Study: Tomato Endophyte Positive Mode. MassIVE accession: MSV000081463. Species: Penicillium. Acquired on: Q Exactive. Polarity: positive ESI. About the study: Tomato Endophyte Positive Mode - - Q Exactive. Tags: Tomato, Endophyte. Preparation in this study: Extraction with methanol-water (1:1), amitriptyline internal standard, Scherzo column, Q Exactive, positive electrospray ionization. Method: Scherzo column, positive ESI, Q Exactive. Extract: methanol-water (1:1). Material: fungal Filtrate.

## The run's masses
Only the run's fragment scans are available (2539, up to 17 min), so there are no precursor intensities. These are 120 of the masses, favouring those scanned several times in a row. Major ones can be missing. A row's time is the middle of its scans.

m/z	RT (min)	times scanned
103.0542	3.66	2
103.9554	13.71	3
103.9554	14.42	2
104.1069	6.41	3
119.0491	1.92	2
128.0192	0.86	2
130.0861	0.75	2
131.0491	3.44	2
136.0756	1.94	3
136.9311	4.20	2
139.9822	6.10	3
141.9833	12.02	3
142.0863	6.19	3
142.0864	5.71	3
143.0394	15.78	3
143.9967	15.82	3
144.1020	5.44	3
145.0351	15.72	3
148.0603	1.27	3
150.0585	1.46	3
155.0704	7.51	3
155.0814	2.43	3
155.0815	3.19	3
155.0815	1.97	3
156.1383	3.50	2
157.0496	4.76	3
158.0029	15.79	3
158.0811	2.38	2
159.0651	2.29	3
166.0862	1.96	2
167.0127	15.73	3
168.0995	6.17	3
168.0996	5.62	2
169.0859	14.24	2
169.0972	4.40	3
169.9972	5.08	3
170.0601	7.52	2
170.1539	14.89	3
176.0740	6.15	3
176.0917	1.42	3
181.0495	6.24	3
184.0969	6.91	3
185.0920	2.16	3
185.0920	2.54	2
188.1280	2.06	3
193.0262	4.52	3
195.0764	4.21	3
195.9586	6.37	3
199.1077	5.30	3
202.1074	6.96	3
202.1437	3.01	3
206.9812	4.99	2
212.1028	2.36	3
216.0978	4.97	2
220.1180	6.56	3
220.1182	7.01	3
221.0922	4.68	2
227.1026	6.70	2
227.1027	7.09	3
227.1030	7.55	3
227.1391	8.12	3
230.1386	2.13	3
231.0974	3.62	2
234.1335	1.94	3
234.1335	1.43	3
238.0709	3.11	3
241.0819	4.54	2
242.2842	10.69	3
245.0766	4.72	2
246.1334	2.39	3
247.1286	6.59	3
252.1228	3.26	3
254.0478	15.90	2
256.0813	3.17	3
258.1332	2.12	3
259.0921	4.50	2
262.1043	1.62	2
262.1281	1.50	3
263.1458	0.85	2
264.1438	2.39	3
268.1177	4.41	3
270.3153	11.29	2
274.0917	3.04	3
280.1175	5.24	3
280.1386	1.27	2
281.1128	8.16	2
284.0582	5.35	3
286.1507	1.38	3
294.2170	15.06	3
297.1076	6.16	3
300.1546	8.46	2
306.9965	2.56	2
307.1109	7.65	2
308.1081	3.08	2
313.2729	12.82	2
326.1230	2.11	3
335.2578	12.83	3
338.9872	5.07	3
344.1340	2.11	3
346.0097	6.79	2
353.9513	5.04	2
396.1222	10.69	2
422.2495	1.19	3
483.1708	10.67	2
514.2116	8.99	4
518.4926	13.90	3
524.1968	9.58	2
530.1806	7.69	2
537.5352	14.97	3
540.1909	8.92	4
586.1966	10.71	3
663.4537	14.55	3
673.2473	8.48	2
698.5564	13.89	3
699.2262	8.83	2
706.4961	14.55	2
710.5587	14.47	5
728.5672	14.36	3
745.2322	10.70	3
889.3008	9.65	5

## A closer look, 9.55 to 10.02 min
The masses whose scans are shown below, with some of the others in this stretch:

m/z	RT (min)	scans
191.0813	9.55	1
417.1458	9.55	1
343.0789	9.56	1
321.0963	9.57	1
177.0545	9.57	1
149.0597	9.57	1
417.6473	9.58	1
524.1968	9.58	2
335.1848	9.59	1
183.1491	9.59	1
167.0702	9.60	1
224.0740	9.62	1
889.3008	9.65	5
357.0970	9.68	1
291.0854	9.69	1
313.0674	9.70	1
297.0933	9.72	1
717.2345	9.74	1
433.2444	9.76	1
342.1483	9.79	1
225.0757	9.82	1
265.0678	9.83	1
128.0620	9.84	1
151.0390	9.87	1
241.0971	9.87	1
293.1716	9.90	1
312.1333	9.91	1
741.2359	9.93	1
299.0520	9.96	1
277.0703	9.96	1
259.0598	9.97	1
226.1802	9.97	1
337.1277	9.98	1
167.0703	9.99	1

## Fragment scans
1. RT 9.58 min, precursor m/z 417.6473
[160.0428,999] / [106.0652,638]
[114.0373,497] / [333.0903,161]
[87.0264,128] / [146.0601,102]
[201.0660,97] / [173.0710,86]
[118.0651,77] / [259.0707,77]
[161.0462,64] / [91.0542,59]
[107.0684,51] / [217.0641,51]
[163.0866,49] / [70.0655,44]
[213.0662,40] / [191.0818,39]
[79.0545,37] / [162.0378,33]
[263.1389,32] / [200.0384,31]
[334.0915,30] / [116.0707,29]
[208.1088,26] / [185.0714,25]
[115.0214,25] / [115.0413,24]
Small ions: 118.0651 C8H8N+, 106.0652 C7H8N+, 91.0542 C7H7+.

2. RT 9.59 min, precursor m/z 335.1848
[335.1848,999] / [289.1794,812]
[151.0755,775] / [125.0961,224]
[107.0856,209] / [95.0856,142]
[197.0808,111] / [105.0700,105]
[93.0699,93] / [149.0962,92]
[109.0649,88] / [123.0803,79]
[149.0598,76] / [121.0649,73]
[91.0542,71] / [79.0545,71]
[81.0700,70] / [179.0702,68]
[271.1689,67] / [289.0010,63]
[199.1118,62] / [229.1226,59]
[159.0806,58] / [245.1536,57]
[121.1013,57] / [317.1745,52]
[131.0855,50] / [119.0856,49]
The ion is C19H27O5+.
Assigned peaks: 335.1848 precursor; 317.1745 C19H25O4+ (H2O lost); 289.1794 C18H25O3+ (CH2O2 lost); 271.1689 C18H23O2+ (CH2O2 + H2O lost); 245.1536 C16H21O2+ (C3H6O3 lost); 229.1226 C15H17O2+; 199.1118 C14H15O+; 197.0808 C10H13O4+; 179.0702 C10H11O3+; 159.0806 C11H11O+; 151.0755 C9H11O2+; 149.0962 C10H13O+; 149.0598 C9H9O2+; 131.0855 C10H11+; 125.0961 C8H13O+; 123.0803 C8H11O+; 121.1013 C9H13+; 121.0649 C8H9O+; 119.0856 C9H11+; 109.0649 C7H9O+; 107.0856 C8H11+; 105.0700 C8H9+; 95.0856 C7H11+; 93.0699 C7H9+; 91.0542 C7H7+; 81.0700 C6H9+; 79.0545 C6H7+

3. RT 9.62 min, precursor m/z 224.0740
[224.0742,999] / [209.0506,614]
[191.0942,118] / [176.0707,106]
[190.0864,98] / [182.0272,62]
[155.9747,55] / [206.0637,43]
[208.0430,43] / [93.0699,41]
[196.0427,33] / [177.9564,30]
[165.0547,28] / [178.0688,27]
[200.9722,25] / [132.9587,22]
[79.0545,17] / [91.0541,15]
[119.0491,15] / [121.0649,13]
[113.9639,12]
C11H14NO2S+; most likely C11H13NO2S as [M+H]+. No structure assigned.
Assigned peaks: 224.0742 precursor; 209.0506 C10H11NO2S+•; 208.0430 C10H10NO2S+ (CH4 lost); 206.0637 C11H12NOS+ (H2O lost); 196.0427 C9H10NO2S+ (C2H4 lost); 191.0942 C11H13NO2+•; 190.0864 C11H12NO2+ (H2S lost); 182.0272 C8H8NO2S+ (C3H6 lost); 178.0688 C10H12NS+ (CH2O2 lost); 176.0707 C10H10NO2+ (CH4S lost); 93.0699 C7H9+

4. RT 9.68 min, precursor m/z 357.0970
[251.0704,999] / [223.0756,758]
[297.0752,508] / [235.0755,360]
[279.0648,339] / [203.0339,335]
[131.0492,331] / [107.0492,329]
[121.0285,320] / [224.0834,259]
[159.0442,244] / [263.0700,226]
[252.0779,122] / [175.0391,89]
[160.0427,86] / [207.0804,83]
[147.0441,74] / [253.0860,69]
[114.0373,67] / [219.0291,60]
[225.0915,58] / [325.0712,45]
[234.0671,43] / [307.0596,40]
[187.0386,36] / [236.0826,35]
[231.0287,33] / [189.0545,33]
[M+H]+, C19H16O7, COC(=O)C1(Cc2ccc(O)cc2)OC(=O)C(O)=C1c1ccc(O)cc1, Butyrolactone II [level 2] Alternative with the same formula: COC(=O)C1(Cc2ccc(O)cc2)OC(=O)C(=O)C1c1ccc(O)cc1. (Lipids and lipid-like molecules / Fatty Acyls).
Assigned peaks: 279.0648 C17H11O4+ (C2H6O3 lost); 263.0700 C17H11O3+ (C2H6O4 lost); 252.0779 C16H12O3+•; 251.0704 C16H11O3+; 235.0755 C16H11O2+; 225.0915 C15H13O2+; 224.0834 C15H12O2+•; 223.0756 C15H11O2+; 219.0291 C11H7O5+; 207.0804 C15H11O+; 203.0339 C11H7O4+; 189.0545 C11H9O3+; 187.0386 C11H7O3+; 175.0391 C10H7O3+; 159.0442 C10H7O2+; 147.0441 C9H7O2+; 131.0492 C9H7O+; 121.0285 C7H5O2+; 107.0492 C7H7O+

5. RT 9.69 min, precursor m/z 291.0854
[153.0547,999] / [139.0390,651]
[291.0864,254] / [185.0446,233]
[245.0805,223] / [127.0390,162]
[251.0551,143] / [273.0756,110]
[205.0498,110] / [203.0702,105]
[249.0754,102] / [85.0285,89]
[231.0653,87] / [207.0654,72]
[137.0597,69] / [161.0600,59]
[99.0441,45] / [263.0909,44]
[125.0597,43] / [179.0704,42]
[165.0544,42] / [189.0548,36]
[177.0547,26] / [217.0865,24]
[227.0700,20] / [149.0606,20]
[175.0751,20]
C15H15O6+; most likely C15H14O6 as [M+H]+. No structure assigned.
Assigned peaks: 291.0864 precursor; 273.0756 C15H13O5+ (H2O lost); 263.0909 C14H15O5+ (CO lost); 251.0551 C12H11O6+ (C3H4 lost); 249.0754 C13H13O5+ (C2H2O lost); 245.0805 C14H13O4+ (CH2O2 lost); 231.0653 C13H11O4+ (C2H4O2 lost); 207.0654 C11H11O4+ (C4H4O2 lost); 205.0498 C11H9O4+ (C4H6O2 lost); 203.0702 C12H11O3+ (C3H4O3 lost); 185.0446 C8H9O5+; 179.0704 C10H11O3+; 165.0544 C9H9O3+; 161.0600 C10H9O2+; 153.0547 C8H9O3+; 139.0390 C7H7O3+; 137.0597 C8H9O2+; 127.0390 C6H7O3+; 125.0597 C7H9O2+; 99.0441 C5H7O2+; 85.0285 C4H5O2+

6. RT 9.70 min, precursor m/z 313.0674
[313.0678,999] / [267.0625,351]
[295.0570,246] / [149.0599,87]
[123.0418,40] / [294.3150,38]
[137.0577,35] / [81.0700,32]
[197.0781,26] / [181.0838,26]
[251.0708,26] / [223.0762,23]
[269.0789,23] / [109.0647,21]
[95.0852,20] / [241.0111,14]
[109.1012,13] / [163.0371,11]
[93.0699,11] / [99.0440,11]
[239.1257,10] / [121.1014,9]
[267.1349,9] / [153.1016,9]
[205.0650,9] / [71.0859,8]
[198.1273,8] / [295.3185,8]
Elutes with scan 5, and together they fit one molecule, C15H14O6, as [M+H]+ there and [M+Na]+ here. Without that clue: Ion formula probably C21H13OS+. May be an in-source fragment.

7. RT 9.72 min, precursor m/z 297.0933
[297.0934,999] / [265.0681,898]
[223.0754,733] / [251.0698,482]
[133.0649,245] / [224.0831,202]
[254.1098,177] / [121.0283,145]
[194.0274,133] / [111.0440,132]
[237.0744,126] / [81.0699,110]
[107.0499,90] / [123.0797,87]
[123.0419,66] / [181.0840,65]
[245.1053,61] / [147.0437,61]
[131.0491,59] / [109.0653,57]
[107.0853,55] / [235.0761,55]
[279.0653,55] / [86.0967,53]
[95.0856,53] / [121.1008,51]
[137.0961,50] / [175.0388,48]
Neutral losses: CH4O to 265.0681. Small ions: 137.0961 C9H13O+, 111.0440 C6H7O2+, 109.0653 C7H9O+, 107.0853 C8H11+, 95.0856 C7H11+, 86.0967 C5H12N+, 81.0699 C6H9+.

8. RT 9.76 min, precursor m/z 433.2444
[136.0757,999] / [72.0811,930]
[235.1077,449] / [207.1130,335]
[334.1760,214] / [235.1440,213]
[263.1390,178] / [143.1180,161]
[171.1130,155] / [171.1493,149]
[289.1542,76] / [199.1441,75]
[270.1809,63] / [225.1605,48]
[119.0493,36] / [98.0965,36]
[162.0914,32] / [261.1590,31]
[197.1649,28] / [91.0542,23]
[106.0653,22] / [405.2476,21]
C22H33N4O5+; most likely C22H32N4O5 as [M+H]+. No structure assigned. Class: Carboxylic acids and derivatives.
Assigned peaks: 334.1760 C17H24N3O4+ (C5H9NO lost); 289.1542 C16H21N2O3+; 270.1809 C13H24N3O3+; 263.1390 C14H19N2O3+; 235.1440 C13H19N2O2+; 235.1077 C12H15N2O3+; 225.1605 C12H21N2O2+; 207.1130 C11H15N2O2+; 199.1441 C10H19N2O2+; 171.1493 C9H19N2O+; 171.1130 C8H15N2O2+; 143.1180 C7H15N2O+; 136.0757 C8H10NO+; 72.0811 C4H10N+
Chance of each structure for C22H32N4O5 [M+H]+: CC1NC(=O)C(Cc2ccc(O)cc2)NC(=O)C(C(C)C)NC(=O)C(C(C)C)NC1=O (in silico): 0.09; CC1NC(=O)C(C(C)C)NC(=O)C(C(C)C)NC(=O)C(Cc2ccc(O)cc2)NC1=O (in silico): 0.08; none of these: 0.83

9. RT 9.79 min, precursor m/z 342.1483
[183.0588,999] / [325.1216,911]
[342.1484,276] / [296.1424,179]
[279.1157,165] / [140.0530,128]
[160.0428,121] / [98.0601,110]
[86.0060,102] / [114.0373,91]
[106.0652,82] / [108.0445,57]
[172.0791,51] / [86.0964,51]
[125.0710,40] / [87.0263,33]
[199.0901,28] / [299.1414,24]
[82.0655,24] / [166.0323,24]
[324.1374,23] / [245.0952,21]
C15H24N3O4S+; most likely C15H23N3O4S as [M+H]+. No structure assigned. Class: Carboxylic acids and derivatives.
Assigned peaks: 342.1484 precursor; 325.1216 C15H21N2O4S+ (NH3 lost); 296.1424 C14H22N3O2S+ (CH2O2 lost); 279.1157 C14H19N2O2S+ (CH5NO2 lost); 183.0588 C8H11N2OS+; 172.0791 C8H14NOS+; 160.0428 C6H10NO2S+; 140.0530 C7H10NS+; 125.0710 C6H9N2O+; 114.0373 C5H8NS+; 108.0445 C6H6NO+; 106.0652 C7H8N+; 98.0601 C5H8NO+; 86.0964 C5H12N+; 86.0060 C3H4NS+

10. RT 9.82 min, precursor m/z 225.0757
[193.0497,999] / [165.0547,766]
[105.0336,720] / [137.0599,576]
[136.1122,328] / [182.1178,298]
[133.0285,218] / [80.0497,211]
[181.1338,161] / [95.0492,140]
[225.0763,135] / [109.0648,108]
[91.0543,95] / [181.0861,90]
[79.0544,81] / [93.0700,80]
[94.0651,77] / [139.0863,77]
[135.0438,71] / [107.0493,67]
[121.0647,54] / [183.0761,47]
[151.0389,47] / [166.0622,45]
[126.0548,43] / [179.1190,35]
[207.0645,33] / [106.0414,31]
C11H13O5+; most likely C11H12O5 as [M+H]+. No structure assigned.
Assigned peaks: 225.0763 precursor; 193.0497 C10H9O4+ (CH4O lost); 181.0861 C10H13O3+ (CO2 lost); 165.0547 C9H9O3+ (C2H4O2 lost); 151.0389 C8H7O3+ (C3H6O2 lost); 137.0599 C8H9O2+ (C3H4O3 lost); 135.0438 C8H7O2+ (C3H6O3 lost); 133.0285 C8H5O2+ (C3H8O3 lost); 121.0647 C8H9O+; 109.0648 C7H9O+; 107.0493 C7H7O+; 105.0336 C7H5O+; 95.0492 C6H7O+; 93.0700 C7H9+; 91.0543 C7H7+; 79.0544 C6H7+
Chance of each structure for C11H12O5 [M+H]+: COC(=O)C1=C(C(=O)OC)C2(C)C=CC1O2: 0.24; COC(=O)C1=CC2OC2C2CC12C(=O)OC: 0.09; COC(=O)C=C1C2C=CC(O2)C1C(=O)OC: 0.08; COC(=O)C1=C(C(=O)OC)C2CC1C1OC21: 0.07; COC(=O)C1=CC(C)(C(=O)OC)C=CC1=O: 0.03; none of these: 0.49

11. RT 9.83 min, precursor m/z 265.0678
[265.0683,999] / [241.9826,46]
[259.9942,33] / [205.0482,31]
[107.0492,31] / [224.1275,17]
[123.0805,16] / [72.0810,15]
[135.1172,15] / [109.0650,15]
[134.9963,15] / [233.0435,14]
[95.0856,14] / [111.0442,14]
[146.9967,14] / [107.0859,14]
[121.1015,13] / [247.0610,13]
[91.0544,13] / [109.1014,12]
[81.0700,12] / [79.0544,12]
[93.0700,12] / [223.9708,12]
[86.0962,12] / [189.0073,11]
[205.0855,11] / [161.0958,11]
Small ions: 123.0805 C8H11O+, 111.0442 C6H7O2+, 109.1014 C8H13+, 109.0650 C7H9O+, 107.0859 C8H11+, 107.0492 C7H7O+, 95.0856 C7H11+, 93.0700 C7H9+, 91.0544 C7H7+, 86.0962 C5H12N+, 81.0700 C6H9+, 79.0544 C6H7+. Possible markers: 91.0544 (benzyl or tropylium), 86.0962 (leucine or isoleucine immonium).

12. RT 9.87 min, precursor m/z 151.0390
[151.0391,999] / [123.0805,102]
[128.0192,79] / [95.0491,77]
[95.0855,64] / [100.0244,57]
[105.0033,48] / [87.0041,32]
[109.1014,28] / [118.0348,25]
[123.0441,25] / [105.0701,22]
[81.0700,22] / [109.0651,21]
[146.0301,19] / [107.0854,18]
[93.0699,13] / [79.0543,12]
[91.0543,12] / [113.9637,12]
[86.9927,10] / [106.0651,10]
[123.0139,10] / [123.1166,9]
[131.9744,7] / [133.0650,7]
Ion formula probably C8H7O3+.

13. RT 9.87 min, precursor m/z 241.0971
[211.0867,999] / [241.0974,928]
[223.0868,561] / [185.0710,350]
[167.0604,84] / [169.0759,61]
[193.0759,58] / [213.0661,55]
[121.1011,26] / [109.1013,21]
C14H13N2O2+; most likely C14H12N2O2 as [M+H]+. No structure assigned.
Assigned peaks: 241.0974 precursor; 223.0868 C14H11N2O+ (H2O lost); 213.0661 C12H9N2O2+ (C2H4 lost); 211.0867 C13H11N2O+ (CH2O lost); 193.0759 C13H9N2+ (CH4O2 lost); 185.0710 C11H9N2O+ (C3H4O lost); 169.0759 C11H9N2+ (C3H4O2 lost); 167.0604 C11H7N2+ (C3H6O2 lost)
Chance of each structure for C14H12N2O2 [M+H]+: 3-hydroxy-1-(9H-pyrido[3,4-b]indol-1-yl)propan-1-one, O=C(CCO)c1nccc2c1[nH]c1ccccc12 (in silico): 0.21; none of these: 0.79

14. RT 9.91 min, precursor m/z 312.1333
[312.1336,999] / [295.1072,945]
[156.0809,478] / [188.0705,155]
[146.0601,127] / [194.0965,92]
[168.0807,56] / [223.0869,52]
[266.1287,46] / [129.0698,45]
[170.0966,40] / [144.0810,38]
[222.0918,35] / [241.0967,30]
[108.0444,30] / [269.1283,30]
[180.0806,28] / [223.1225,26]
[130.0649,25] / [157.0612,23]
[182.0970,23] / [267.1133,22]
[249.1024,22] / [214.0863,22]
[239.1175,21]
The ion is C17H18N3O3+.
Assigned peaks: 312.1336 precursor; 295.1072 C17H15N2O3+ (NH3 lost); 266.1287 C16H16N3O+ (CH2O2 lost); 223.0869 C14H11N2O+ (C3H7NO2 lost); 194.0965 C14H12N+; 188.0705 C11H10NO2+; 170.0966 C12H12N+; 168.0807 C12H10N+; 156.0809 C11H10N+; 146.0601 C9H8NO+; 144.0810 C10H10N+; 129.0698 C10H9+

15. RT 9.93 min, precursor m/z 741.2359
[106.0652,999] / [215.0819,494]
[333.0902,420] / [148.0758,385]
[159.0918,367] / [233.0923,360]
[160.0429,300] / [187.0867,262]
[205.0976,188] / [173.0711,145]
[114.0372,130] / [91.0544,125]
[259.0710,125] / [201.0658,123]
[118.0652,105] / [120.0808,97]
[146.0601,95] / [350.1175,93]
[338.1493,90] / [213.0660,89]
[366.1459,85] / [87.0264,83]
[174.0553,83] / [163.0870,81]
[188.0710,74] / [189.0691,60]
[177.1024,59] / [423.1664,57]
Small ions: 159.0918 C10H11N2+, 120.0808 C8H10N+, 118.0652 C8H8N+, 106.0652 C7H8N+, 91.0544 C7H7+. Possible markers: 159.0918 (tryptophan immonium). Formula candidates: C24H45N4O20S+, score 0.50; C22H50N2O21PS+, score 0.50.

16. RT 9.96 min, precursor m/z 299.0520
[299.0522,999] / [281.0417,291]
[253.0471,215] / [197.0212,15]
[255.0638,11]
C14H12NaO6+; most likely C14H12O6 as [M+Na]+. No structure assigned. Another ion of the same compound would help confirm this.
Assigned peaks: 299.0522 precursor; 281.0417 C14H10NaO5+ (H2O lost); 253.0471 C13H10NaO4+ (CH2O2 lost); 197.0212 C10H6NaO3+

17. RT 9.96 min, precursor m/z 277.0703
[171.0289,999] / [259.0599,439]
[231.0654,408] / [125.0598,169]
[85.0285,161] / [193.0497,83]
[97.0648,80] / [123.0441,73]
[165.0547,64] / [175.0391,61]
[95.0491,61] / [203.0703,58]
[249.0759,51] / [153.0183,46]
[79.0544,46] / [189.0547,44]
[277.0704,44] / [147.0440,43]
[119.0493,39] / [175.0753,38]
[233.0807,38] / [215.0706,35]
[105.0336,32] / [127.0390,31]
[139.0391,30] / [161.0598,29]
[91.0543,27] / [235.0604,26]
Comes out with scan 16, and together they fit one molecule, C14H12O6, as [M+Na]+ there and [M+H]+ here. That would make the ion C14H13O6+.
Assigned peaks: 277.0704 precursor; 259.0599 C14H11O5+ (H2O lost); 249.0759 C13H13O5+ (CO lost); 231.0654 C13H11O4+ (CH2O2 lost); 203.0703 C12H11O3+ (C2H2O3 lost); 193.0497 C10H9O4+ (C4H4O2 lost); 189.0547 C11H9O3+ (C3H4O3 lost); 175.0391 C10H7O3+; 171.0289 C7H7O5+; 165.0547 C9H9O3+; 153.0183 C7H5O4+; 147.0440 C9H7O2+; 125.0598 C7H9O2+; 123.0441 C7H7O2+; 97.0648 C6H9O+; 95.0491 C6H7O+; 85.0285 C4H5O2+; 79.0544 C6H7+
Chance of each structure for C14H12O6 [M+H]+: CC1=CC(=O)C(=C(C)c2c(O)cc(C)oc2=O)C(=O)O1: 0.24; none of these: 0.76

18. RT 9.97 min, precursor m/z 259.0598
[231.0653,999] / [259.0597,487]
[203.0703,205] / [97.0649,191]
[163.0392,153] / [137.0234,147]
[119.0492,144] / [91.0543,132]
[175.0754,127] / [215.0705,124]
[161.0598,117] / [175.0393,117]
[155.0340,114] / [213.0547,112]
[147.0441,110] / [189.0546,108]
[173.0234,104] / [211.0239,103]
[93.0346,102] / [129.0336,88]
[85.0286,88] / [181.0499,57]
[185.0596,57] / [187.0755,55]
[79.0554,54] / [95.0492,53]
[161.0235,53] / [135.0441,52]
The ion is C14H11O5+.
Assigned peaks: 259.0597 precursor; 231.0653 C13H11O4+ (CO lost); 215.0705 C13H11O3+ (CO2 lost); 213.0547 C13H9O3+ (CH2O2 lost); 203.0703 C12H11O3+ (C2O2 lost); 189.0546 C11H9O3+ (C3H2O2 lost); 187.0755 C12H11O2+ (C2O3 lost); 185.0596 C12H9O2+ (C2H2O3 lost); 175.0754 C11H11O2+ (C3O3 lost); 175.0393 C10H7O3+ (C4H4O2 lost); 163.0392 C9H7O3+ (C5H4O2 lost); 161.0598 C10H9O2+ (C4H2O3 lost); 161.0235 C9H5O3+ (C5H6O2 lost); 155.0340 C7H7O4+; 147.0441 C9H7O2+; 137.0234 C7H5O3+; 135.0441 C8H7O2+; 129.0336 C9H5O+; 119.0492 C8H7O+; 95.0492 C6H7O+; 91.0543 C7H7+; 85.0286 C4H5O2+

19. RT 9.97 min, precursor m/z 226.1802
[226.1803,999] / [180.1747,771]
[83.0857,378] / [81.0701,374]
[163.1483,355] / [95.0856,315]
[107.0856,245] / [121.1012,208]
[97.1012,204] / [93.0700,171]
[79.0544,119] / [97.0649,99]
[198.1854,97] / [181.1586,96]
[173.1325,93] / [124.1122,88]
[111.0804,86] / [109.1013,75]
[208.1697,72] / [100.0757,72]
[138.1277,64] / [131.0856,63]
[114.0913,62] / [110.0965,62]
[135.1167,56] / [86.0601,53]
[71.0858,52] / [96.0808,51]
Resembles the [M+H-H2O]+ spectrum of Brassylic acid (O=C(O)CCCCCCCCCCCC(=O)O, m/z 227.1642); the precursor differs by +HN -O. Ion formula C13H24NO2+. Suggests O replaced by NH (such as acid to amide). The link is tentative.
Assigned peaks: 226.1803 precursor; 208.1697 C13H22NO+ (H2O lost); 181.1586 C12H21O+ (CH3NO lost); 180.1747 C12H22N+ (CH2O2 lost); 173.1325 C13H17+ (2 H2O + NH3 lost); 163.1483 C12H19+ (CH5NO2 lost); 138.1277 C9H16N+ (C4H8O2 lost); 135.1167 C10H15+ (C3H9NO2 lost); 131.0856 C10H11+; 124.1122 C8H14N+; 121.1012 C9H13+; 114.0913 C6H12NO+; 111.0804 C7H11O+; 110.0965 C7H12N+; 109.1013 C8H13+; 107.0856 C8H11+; 100.0757 C5H10NO+; 97.1012 C7H13+; 97.0649 C6H9O+; 96.0808 C6H10N+; 95.0856 C7H11+; 93.0700 C7H9+; 83.0857 C6H11+; 81.0701 C6H9+; 79.0544 C6H7+

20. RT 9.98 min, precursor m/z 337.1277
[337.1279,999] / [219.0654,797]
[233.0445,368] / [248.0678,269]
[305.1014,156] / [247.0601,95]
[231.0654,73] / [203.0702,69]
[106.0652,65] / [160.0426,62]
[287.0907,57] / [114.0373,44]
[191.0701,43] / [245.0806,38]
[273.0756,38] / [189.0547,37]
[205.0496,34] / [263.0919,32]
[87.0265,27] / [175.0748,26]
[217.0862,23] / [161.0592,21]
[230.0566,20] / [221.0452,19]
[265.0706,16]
Ion formula probably C17H21O7+.
Assigned peaks: 337.1279 precursor; 305.1014 C16H17O6+ (CH4O lost); 287.0907 C16H15O5+; 273.0756 C15H13O5+; 263.0919 C14H15O5+ (C3H6O2 lost); 248.0678 C13H12O5+•; 247.0601 C13H11O5+ (C4H10O2 lost); 245.0806 C14H13O4+ (C3H8O3 lost); 233.0445 C12H9O5+; 231.0654 C13H11O4+; 219.0654 C12H11O4+; 205.0496 C11H9O4+; 203.0702 C12H11O3+; 191.0701 C11H11O3+; 189.0547 C11H9O3+

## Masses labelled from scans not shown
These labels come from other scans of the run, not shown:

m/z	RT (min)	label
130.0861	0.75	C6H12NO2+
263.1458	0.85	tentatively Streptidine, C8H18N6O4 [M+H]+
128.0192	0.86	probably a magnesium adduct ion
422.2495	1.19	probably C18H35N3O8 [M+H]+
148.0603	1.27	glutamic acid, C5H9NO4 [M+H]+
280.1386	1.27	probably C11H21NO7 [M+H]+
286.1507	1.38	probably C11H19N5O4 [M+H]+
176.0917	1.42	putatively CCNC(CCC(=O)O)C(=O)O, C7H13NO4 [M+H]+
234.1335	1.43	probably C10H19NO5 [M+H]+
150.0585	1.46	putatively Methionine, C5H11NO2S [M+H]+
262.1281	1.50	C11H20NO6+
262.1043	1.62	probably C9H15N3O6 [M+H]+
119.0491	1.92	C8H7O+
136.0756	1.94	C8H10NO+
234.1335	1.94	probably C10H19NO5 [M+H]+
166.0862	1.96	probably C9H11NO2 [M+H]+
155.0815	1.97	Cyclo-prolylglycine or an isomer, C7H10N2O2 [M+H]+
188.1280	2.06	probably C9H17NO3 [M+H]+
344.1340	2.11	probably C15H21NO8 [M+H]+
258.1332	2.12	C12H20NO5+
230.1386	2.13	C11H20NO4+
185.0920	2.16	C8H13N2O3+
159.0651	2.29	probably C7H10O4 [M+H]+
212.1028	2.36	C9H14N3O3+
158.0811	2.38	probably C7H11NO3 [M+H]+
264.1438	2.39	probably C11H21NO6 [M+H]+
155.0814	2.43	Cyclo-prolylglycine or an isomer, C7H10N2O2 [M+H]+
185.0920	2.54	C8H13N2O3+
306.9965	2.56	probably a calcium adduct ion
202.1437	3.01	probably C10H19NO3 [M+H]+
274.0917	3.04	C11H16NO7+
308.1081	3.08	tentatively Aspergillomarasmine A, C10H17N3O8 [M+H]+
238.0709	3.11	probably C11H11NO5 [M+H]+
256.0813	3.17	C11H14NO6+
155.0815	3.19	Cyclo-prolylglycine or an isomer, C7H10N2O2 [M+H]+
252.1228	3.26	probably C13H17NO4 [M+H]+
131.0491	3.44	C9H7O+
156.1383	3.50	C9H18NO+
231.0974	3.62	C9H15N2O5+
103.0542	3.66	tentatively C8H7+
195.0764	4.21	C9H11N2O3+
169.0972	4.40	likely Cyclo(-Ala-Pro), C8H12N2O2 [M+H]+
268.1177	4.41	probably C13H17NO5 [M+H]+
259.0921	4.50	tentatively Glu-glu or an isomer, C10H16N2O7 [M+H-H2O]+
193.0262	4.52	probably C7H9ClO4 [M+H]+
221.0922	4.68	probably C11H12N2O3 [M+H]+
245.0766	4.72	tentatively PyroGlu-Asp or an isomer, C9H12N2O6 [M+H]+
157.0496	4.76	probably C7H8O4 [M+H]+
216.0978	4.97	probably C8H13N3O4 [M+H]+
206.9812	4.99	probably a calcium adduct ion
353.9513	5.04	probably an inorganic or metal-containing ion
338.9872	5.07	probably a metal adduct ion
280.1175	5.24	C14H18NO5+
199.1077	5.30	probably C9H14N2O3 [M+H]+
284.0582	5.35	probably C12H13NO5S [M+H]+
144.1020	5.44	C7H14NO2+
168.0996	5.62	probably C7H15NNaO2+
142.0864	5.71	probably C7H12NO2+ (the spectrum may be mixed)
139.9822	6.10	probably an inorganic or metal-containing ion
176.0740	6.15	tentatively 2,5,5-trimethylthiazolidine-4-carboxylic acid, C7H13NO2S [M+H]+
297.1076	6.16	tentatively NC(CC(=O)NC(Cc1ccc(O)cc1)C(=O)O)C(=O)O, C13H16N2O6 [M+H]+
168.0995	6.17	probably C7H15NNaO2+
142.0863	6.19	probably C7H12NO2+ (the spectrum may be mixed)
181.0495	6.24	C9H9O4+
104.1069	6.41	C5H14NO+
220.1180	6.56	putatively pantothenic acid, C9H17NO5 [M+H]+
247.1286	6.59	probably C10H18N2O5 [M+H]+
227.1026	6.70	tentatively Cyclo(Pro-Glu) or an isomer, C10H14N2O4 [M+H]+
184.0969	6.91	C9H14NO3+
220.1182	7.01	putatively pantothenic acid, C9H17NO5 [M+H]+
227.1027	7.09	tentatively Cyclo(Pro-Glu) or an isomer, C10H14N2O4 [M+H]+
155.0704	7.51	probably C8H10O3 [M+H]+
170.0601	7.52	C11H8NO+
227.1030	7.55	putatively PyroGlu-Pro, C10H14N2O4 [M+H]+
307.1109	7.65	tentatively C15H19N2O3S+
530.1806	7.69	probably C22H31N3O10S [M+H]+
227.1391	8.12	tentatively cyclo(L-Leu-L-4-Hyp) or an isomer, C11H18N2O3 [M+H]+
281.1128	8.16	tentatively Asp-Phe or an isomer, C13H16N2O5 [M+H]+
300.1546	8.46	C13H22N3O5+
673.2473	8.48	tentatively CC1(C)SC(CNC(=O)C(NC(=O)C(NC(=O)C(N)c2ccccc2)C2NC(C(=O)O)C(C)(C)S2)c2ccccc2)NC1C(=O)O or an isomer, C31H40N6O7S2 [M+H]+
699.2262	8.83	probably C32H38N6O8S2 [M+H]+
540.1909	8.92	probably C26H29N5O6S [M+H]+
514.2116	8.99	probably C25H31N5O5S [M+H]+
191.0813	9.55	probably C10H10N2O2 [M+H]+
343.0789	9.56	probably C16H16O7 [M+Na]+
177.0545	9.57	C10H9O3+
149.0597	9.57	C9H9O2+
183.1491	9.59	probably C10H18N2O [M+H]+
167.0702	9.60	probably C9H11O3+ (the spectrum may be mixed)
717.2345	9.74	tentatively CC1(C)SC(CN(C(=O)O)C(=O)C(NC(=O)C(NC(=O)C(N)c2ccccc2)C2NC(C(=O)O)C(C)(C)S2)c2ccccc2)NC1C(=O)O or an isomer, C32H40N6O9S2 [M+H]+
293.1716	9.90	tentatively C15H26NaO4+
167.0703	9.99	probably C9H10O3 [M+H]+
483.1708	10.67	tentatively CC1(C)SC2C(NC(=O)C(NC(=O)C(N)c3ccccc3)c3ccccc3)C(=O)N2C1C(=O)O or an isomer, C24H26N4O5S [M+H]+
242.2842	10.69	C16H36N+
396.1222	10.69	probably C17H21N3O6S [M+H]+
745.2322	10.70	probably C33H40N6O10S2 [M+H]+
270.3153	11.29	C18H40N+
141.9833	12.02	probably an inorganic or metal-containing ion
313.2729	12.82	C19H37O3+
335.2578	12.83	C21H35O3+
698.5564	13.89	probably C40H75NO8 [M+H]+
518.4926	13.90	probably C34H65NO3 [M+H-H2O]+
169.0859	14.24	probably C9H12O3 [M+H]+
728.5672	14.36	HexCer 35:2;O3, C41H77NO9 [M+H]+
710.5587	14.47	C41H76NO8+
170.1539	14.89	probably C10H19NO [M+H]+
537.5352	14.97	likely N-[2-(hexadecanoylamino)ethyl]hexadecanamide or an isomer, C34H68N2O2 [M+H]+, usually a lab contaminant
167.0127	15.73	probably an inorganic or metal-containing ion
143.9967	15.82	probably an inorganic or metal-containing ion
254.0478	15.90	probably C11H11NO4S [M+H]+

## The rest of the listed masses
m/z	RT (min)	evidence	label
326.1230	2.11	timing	probably [M+H-H2O]+ of the molecule that gives 344.1340 (C15H21NO8)
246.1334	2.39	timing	probably [M+H-H2O]+ of the molecule that gives 264.1438 (C11H21NO6)
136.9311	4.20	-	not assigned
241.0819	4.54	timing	probably [M+H-2H2O]+ of the molecule that gives 259.0921 (tentatively Glu-glu or an isomer)
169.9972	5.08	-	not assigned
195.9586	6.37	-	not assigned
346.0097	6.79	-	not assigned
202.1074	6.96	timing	probably [M+H-H2O]+ of the molecule that gives 220.1182 (putatively pantothenic acid)
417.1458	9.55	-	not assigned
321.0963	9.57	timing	probably [M+H]+ of the molecule that gives 343.0789 (C16H16O7)
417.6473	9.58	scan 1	not assigned
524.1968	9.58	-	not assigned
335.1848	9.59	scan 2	C19H27O5+
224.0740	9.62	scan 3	probably C11H13NO2S [M+H]+
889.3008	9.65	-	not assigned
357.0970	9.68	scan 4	putatively Butyrolactone II or an isomer, C19H16O7 [M+H]+
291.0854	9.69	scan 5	probably C15H14O6 [M+H]+
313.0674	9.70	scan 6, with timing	tentatively C21H13OS+, though it may just be [M+Na]+ of the molecule that gives 291.0854 (C15H14O6)
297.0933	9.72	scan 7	not assigned
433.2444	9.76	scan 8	probably C22H32N4O5 [M+H]+
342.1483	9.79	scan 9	probably C15H23N3O4S [M+H]+
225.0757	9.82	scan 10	probably C11H12O5 [M+H]+
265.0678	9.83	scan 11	not assigned
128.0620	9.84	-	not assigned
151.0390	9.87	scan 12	tentatively C8H7O3+
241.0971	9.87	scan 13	probably C14H12N2O2 [M+H]+
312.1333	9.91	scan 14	C17H18N3O3+
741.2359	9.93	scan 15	not assigned
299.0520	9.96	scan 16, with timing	probably [M+Na]+ of the molecule that gives 277.0703 (C14H12O6)
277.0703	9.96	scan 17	probably C14H12O6 [M+H]+
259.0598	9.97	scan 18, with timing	probably [M+H-H2O]+ of the molecule that gives 277.0703 (C14H12O6)
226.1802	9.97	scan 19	C13H24NO2+
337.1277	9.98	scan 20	tentatively C17H21O7+
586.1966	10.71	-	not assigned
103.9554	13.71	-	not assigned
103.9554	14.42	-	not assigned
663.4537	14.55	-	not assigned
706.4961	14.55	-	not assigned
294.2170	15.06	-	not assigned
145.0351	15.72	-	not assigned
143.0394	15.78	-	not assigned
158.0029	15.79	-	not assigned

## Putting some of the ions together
- At 2.11 min, 2 masses probably come from one molecule, C15H21NO8: 344.1340 [M+H]+ and 326.1230 [M+H-H2O]+.
- At 2.39 min, 2 masses probably come from one molecule, C11H21NO6: 264.1438 [M+H]+ and 246.1334 [M+H-H2O]+.
- At 4.50 min, 2 masses probably come from one molecule, tentatively Glu-glu or an isomer (C10H16N2O7): 259.0921 [M+H-H2O]+ and 241.0819 [M+H-2H2O]+.
- At 7.01 min, 2 masses probably come from one molecule, putatively pantothenic acid (C9H17NO5): 220.1182 [M+H]+ and 202.1074 [M+H-H2O]+.
- At 9.56 min, 2 masses probably come from one molecule, C16H16O7: 343.0789 [M+Na]+ and 321.0963 [M+H]+.
- At 9.96 min, 3 masses probably come from one molecule, C14H12O6: 277.0703 [M+H]+, 299.0520 [M+Na]+ and 259.0598 [M+H-H2O]+.